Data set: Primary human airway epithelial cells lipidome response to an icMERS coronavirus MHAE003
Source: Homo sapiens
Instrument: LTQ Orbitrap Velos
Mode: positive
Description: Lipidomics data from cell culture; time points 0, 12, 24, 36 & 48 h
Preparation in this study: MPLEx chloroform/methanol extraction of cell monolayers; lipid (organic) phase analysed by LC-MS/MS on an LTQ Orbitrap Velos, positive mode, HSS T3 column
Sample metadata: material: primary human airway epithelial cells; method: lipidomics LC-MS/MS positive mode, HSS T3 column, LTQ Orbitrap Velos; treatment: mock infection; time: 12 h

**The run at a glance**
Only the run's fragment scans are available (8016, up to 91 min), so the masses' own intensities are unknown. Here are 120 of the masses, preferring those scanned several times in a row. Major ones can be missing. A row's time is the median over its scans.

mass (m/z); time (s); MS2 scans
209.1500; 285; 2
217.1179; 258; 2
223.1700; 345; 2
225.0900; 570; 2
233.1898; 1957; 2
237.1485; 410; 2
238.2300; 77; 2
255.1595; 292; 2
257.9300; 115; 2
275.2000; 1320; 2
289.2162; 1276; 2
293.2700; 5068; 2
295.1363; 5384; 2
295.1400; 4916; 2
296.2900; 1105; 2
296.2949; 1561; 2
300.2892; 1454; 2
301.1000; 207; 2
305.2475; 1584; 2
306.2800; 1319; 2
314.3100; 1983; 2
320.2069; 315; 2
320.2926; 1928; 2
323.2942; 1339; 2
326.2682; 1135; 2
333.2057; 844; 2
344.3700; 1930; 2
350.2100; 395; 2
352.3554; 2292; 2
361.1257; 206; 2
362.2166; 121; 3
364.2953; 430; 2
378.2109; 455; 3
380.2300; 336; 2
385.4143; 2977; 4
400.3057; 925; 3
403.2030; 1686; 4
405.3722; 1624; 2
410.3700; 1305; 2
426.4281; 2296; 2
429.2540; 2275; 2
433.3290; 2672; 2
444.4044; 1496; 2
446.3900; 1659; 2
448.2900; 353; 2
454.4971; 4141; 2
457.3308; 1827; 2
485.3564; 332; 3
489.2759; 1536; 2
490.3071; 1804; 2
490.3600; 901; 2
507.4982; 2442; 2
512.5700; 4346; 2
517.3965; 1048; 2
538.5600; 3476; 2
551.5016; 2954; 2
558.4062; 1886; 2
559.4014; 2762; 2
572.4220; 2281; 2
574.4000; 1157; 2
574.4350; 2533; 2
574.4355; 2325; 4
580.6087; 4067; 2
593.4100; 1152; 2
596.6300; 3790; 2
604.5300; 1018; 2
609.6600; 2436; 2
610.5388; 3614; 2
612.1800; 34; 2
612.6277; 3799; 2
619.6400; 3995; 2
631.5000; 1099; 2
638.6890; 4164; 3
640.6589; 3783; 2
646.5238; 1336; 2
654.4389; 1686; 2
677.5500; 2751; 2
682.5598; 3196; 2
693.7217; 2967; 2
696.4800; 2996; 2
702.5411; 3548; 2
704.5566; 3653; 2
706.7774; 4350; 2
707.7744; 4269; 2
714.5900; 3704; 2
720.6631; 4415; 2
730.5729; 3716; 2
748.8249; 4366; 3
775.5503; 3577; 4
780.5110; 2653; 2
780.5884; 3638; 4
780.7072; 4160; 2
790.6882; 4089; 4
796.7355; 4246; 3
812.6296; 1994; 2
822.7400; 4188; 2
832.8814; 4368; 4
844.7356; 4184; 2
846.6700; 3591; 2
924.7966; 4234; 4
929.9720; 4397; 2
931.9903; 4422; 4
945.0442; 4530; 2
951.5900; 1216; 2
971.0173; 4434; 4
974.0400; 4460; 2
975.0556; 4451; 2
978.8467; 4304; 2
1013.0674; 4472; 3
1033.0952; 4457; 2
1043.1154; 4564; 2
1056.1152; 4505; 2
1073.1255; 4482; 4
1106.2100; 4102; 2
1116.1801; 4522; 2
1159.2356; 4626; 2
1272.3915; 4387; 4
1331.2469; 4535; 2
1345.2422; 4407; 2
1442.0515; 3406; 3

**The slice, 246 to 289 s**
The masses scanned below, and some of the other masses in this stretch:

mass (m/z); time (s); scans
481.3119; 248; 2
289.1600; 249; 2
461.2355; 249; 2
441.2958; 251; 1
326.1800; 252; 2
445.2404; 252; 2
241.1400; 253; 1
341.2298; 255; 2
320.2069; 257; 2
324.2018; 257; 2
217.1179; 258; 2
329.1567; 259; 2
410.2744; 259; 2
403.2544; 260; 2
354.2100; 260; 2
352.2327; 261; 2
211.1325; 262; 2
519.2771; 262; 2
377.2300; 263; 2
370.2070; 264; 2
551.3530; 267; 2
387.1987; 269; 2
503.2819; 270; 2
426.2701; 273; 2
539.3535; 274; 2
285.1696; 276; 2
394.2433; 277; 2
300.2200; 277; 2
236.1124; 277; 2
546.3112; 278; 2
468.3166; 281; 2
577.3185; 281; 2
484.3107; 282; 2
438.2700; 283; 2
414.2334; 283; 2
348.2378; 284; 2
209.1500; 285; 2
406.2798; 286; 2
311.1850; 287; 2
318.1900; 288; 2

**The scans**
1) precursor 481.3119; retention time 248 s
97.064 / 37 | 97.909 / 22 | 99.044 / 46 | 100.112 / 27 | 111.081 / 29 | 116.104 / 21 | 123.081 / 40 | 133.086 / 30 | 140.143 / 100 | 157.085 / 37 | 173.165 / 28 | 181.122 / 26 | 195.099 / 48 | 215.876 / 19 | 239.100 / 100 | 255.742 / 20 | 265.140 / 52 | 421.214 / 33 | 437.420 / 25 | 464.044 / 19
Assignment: Low-mass fragments fit 140.143 C9H18N+, 111.081 C7H11O+, 100.112 C6H14N+.

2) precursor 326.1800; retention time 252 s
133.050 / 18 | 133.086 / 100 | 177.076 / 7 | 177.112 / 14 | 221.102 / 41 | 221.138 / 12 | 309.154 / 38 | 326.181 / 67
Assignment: [M+NH4]+ of C13H24O8; best candidate, uncertain: 1,3,6,9,12,15,18-heptaoxacycloicosan-2-one, O=C1OCCOCCOCCOCCOCCOCCO1.
Ranked candidates for C13H24O8 [M+NH4]+:
0.70 1,3,6,9,12,15,18-heptaoxacycloicosan-2-one, O=C1OCCOCCOCCOCCOCCOCCO1
0.05 1,4,7,10,13,16-hexaoxacyclooctadecane-2-carboxylic acid, O=C(O)C1COCCOCCOCCOCCOCCO1
0.25 other
Peak assignments:
133.050 C5H9O4+ (loss of C8H19NO4)
133.086 C6H13O3+ (loss of C7H15NO5)
177.076 C7H13O5+ (loss of C6H15NO3)
177.112 C8H17O4+ (loss of C5H11NO4)
221.102 C9H17O6+ (loss of C4H11NO2)
221.138 C10H21O5+ (loss of C3H7NO3)
309.154 C13H25O8+ (loss of NH3)
326.181 precursor

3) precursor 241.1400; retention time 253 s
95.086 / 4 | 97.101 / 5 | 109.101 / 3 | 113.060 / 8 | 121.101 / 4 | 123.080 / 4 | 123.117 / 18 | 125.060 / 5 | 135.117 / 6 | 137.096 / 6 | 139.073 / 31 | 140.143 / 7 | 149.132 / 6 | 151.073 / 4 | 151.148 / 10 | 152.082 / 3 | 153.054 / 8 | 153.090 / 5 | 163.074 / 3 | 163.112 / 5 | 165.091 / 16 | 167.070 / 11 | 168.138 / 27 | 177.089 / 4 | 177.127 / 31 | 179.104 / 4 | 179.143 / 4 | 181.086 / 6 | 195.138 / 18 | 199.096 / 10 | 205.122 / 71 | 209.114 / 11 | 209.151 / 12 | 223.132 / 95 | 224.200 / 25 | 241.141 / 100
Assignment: Neutral losses: CH4O to 209.114. Low-mass fragments fit 97.101 C7H13+.

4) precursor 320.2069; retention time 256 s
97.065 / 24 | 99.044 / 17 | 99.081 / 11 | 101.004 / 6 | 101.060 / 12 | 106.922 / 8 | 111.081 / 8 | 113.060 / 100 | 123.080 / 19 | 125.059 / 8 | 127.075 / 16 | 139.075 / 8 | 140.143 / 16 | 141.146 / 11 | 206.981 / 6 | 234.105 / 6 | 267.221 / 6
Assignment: Ion formula probably C15H30NO6+. This scan alone may not settle the call.
Peak assignments:
97.065 C6H9O+
99.044 C5H7O2+
99.081 C6H11O+
101.060 C5H9O2+
111.081 C7H11O+
113.060 C6H9O2+
123.080 C8H11O+
125.059 C7H9O2+
127.075 C7H11O2+ (loss of C8H19NO4)
139.075 C8H11O2+

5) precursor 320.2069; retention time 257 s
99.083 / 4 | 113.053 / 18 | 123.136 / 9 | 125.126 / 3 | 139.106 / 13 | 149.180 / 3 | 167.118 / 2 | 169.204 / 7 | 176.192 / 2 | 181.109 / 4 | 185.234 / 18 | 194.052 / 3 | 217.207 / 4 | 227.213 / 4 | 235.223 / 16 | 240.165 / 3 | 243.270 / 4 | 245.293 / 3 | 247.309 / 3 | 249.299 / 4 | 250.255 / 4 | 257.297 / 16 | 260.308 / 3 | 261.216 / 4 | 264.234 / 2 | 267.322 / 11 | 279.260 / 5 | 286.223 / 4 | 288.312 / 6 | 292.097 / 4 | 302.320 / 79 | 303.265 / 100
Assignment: Ion formula probably C15H30NO6+. This scan alone may not settle the call. Much of the strong signal is not assigned to this ion.

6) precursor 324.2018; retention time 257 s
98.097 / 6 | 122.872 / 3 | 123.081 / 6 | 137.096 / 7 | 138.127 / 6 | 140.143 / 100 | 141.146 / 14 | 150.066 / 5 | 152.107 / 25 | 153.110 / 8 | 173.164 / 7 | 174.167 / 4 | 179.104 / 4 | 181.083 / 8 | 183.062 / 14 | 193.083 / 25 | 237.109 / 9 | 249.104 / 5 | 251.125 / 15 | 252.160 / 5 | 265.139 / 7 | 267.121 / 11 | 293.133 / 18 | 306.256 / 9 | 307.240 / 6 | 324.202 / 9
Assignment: Low-mass fragments fit 140.143 C9H18N+, 138.127 C9H16N+, 98.097 C6H12N+.

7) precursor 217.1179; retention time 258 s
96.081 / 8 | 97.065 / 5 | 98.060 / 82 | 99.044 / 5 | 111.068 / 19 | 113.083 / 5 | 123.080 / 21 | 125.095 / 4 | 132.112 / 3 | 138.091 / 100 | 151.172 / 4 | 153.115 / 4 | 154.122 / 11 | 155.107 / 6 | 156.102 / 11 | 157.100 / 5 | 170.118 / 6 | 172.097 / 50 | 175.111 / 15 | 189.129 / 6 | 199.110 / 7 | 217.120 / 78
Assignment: Neutral losses: CH3NO to 172.097. Candidate ion formulas, none certain: C9H17N2O4+, score 0.89. The first would be C9H16N2O4 as [M+H]+. Under C9H17N2O4+: fragment formulas: 172.097 C8H14NO3+, 156.102 C8H14NO2+, 138.091 C8H12NO+, 125.095 C8H13O+, 123.080 C8H11O+, 99.044 C5H7O2+, 98.060 C5H8NO+, 97.065 C6H9O+, 96.081 C6H10N+.

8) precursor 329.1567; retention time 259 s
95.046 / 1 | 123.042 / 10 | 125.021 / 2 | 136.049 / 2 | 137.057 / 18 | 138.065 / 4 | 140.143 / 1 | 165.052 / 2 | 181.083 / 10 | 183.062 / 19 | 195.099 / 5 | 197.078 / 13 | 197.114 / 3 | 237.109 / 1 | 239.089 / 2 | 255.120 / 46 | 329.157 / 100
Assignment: Candidate ion formulas, none certain: C14H26NaO7+, score 0.13.

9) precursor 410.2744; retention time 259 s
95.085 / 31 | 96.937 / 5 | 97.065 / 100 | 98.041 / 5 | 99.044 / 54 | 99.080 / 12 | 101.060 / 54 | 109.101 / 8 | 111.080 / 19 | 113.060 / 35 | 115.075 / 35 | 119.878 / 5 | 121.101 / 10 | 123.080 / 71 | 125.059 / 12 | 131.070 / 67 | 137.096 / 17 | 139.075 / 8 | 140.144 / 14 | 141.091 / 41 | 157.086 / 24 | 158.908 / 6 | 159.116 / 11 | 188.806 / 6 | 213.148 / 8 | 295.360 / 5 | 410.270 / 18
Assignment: C19H40NO8+; most likely C19H36O8 as [M+NH4]+. No structure assigned.
Peak assignments:
95.085 C7H11+
97.065 C6H9O+
99.044 C5H7O2+
99.080 C6H11O+
101.060 C5H9O2+
109.101 C8H13+
111.080 C7H11O+
113.060 C6H9O2+
115.075 C6H11O2+
121.101 C9H13+
123.080 C8H11O+
125.059 C7H9O2+
131.070 C6H11O3+
137.096 C9H13O+
139.075 C8H11O2+
141.091 C8H13O2+
157.086 C8H13O3+
159.116 C12H15+
213.148 C12H21O3+
410.270 precursor

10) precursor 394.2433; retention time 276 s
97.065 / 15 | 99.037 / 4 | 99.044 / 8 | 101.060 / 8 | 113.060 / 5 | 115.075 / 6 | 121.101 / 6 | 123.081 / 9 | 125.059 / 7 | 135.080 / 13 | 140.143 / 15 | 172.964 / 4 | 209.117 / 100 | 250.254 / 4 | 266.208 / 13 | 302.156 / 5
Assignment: Candidate ion formulas, none certain: C18H36NO8+, score 0.66. Under C18H36NO8+: fragments: 209.117 C12H17O3+, 135.080 C9H11O+, 125.059 C7H9O2+, 123.081 C8H11O+, 121.101 C9H13+, 115.075 C6H11O2+, 113.060 C6H9O2+, 101.060 C5H9O2+, 99.044 C5H7O2+, 97.065 C6H9O+.

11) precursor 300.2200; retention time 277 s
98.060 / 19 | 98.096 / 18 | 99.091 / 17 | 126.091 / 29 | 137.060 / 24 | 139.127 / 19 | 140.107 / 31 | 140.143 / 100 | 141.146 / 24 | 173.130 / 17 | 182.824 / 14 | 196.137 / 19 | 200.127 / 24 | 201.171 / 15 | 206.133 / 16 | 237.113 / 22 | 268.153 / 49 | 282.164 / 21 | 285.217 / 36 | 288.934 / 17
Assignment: Low-mass fragments fit 140.143 C9H18N+, 99.091 C5H11N2+, 98.096 C6H12N+.

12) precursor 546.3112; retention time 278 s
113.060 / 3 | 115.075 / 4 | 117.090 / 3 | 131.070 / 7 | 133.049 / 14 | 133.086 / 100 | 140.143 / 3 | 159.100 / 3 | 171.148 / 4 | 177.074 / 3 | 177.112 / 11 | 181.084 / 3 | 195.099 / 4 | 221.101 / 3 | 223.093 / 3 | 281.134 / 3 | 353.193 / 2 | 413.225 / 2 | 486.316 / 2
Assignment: C23H48NO13+; most likely C23H44O13 as [M+NH4]+. No structure assigned.
Ranked candidates for C23H44O13 [M+NH4]+:
0.09 C=COCCOCCOCCOCCOCCOCCOCCOCCOCCOCCOC(=O)O (in silico)
0.04 O=CCOCCOCCOCCOCCOCCOCCOCCOCCOCCOCCC(=O)O
0.03 CC(=O)OCCOCCOCCOCCOCCOCCOCCOCCOCCOCCC(=O)O
0.03 C=COC(=O)OCCOCCOCCOCCOCCOCCOCCOCCOCCOCCO (in silico)
0.81 other
Peak assignments:
131.070 C6H11O3+
133.049 C5H9O4+
133.086 C6H13O3+
177.112 C8H17O4+

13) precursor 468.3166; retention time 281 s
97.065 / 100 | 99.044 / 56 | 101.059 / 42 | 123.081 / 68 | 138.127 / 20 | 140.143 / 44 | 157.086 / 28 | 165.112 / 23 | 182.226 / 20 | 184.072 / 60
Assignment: Low-mass fragments fit 140.143 C9H18N+, 138.127 C9H16N+.

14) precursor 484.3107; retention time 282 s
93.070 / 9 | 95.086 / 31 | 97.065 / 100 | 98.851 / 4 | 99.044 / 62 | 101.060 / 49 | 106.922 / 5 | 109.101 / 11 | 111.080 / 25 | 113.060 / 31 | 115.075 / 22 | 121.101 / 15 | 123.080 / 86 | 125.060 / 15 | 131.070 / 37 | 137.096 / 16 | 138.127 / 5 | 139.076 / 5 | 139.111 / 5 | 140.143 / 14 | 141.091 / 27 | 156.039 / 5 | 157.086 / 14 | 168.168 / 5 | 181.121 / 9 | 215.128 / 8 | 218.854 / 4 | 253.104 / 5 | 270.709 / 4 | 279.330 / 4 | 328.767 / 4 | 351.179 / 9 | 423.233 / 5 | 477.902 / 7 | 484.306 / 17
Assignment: C22H46NO10+; most likely C22H42O10 as [M+NH4]+. No structure assigned.
Peak assignments:
93.070 C7H9+
95.086 C7H11+
97.065 C6H9O+
99.044 C5H7O2+
101.060 C5H9O2+
109.101 C8H13+
111.080 C7H11O+
113.060 C6H9O2+
115.075 C6H11O2+
121.101 C9H13+
123.080 C8H11O+
125.060 C7H9O2+
131.070 C6H11O3+
137.096 C9H13O+
139.076 C8H11O2+
139.111 C9H15O+
141.091 C8H13O2+
157.086 C8H13O3+
181.121 C11H17O2+
215.128 C11H19O4+

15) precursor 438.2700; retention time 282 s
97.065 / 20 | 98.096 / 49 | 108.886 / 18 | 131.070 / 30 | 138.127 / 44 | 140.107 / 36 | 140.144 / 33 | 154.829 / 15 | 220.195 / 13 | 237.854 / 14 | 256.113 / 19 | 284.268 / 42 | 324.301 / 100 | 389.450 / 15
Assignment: Low-mass fragments fit 140.144 C9H18N+, 98.096 C6H12N+.

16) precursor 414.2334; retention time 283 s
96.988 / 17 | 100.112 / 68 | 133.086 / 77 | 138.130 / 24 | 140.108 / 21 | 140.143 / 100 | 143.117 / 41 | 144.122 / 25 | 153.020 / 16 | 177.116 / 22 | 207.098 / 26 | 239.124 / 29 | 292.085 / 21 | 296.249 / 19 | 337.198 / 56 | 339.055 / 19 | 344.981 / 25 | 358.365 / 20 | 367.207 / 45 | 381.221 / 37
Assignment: Low-mass fragments fit 140.143 C9H18N+, 140.108 C8H14NO+, 100.112 C6H14N+.

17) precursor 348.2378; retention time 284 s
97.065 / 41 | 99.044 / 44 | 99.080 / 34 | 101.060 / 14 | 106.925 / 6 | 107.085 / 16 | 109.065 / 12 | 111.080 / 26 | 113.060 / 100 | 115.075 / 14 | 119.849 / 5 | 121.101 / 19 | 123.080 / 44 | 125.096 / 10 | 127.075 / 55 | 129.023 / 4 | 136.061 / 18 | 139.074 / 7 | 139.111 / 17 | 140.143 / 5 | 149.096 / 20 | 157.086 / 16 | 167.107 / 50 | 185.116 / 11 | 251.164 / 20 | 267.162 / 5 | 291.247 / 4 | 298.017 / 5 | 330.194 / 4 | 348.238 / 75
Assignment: Ion formula probably C17H34NO6+.
Peak assignments:
97.065 C6H9O+
99.044 C5H7O2+
99.080 C6H11O+
101.060 C5H9O2+
107.085 C8H11+
109.065 C7H9O+
111.080 C7H11O+
113.060 C6H9O2+
115.075 C6H11O2+
121.101 C9H13+
123.080 C8H11O+
125.096 C8H13O+
127.075 C7H11O2+
136.061 C4H10NO4+
139.111 C9H15O+
140.143 C9H18N+
149.096 C10H13O+
157.086 C8H13O3+ (loss of C9H21NO3)
167.107 C10H15O2+
251.164 C15H23O3+
348.238 precursor

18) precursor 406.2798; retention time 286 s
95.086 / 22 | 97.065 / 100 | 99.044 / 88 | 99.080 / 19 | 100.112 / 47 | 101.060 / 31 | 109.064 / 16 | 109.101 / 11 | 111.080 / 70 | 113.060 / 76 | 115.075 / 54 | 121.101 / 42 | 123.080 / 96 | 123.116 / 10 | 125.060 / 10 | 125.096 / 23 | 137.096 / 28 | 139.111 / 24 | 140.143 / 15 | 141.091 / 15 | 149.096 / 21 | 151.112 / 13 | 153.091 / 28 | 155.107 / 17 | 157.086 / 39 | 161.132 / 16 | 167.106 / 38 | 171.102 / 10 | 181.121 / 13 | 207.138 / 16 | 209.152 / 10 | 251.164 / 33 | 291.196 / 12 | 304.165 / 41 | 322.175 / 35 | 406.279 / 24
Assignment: Low-mass fragments fit 161.132 C12H17+, 140.143 C9H18N+, 123.116 C9H15+, 121.101 C9H13+, 109.101 C8H13+, 100.112 C6H14N+, 95.086 C7H11+. Candidate ion formulas, none certain: C20H40NO7+, score 0.30.

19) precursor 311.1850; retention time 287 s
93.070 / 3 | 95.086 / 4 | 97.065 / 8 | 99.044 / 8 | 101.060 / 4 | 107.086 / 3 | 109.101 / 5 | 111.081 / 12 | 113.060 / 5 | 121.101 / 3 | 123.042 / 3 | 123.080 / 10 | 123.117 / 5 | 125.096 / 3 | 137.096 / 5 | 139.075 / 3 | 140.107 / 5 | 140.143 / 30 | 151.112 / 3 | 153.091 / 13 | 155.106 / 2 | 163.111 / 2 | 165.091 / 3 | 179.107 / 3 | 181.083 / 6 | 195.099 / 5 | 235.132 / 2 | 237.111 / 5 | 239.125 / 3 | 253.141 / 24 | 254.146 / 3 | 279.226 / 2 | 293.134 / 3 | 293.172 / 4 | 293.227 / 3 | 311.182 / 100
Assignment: Low-mass fragments fit 151.112 C10H15O+, 140.143 C9H18N+, 123.117 C9H15+, 121.101 C9H13+, 109.101 C8H13+, 107.086 C8H11+, 95.086 C7H11+, 93.070 C7H9+.

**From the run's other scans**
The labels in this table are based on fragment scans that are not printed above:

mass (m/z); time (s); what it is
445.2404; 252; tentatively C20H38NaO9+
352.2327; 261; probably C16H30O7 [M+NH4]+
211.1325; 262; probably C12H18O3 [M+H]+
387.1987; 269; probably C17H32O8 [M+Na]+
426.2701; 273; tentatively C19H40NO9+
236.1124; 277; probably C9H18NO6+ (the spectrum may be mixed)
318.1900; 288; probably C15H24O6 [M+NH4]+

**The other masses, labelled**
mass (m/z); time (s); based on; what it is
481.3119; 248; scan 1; unlabelled
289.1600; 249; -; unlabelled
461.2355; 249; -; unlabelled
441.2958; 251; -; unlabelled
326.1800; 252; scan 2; tentatively 1,3,6,9,12,15,18-heptaoxacycloicosan-2-one, C13H24O8 [M+NH4]+, usually a lab contaminant
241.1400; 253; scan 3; unlabelled
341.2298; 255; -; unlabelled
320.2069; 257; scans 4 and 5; tentatively C15H30NO6+
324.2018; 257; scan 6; unlabelled
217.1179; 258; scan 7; unlabelled
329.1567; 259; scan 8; unlabelled
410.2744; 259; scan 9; probably C19H36O8 [M+NH4]+
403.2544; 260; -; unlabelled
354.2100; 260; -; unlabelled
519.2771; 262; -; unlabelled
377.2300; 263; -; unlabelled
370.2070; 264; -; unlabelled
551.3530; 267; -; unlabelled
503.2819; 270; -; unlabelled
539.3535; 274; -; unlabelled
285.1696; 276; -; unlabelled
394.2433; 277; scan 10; unlabelled
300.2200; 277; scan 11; unlabelled
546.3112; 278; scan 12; probably C23H44O13 [M+NH4]+
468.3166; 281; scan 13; unlabelled
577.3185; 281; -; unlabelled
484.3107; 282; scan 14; probably C22H42O10 [M+NH4]+
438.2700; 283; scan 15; unlabelled
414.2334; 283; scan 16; unlabelled
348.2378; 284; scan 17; tentatively C17H34NO6+
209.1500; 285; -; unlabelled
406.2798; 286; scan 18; unlabelled
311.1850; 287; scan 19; unlabelled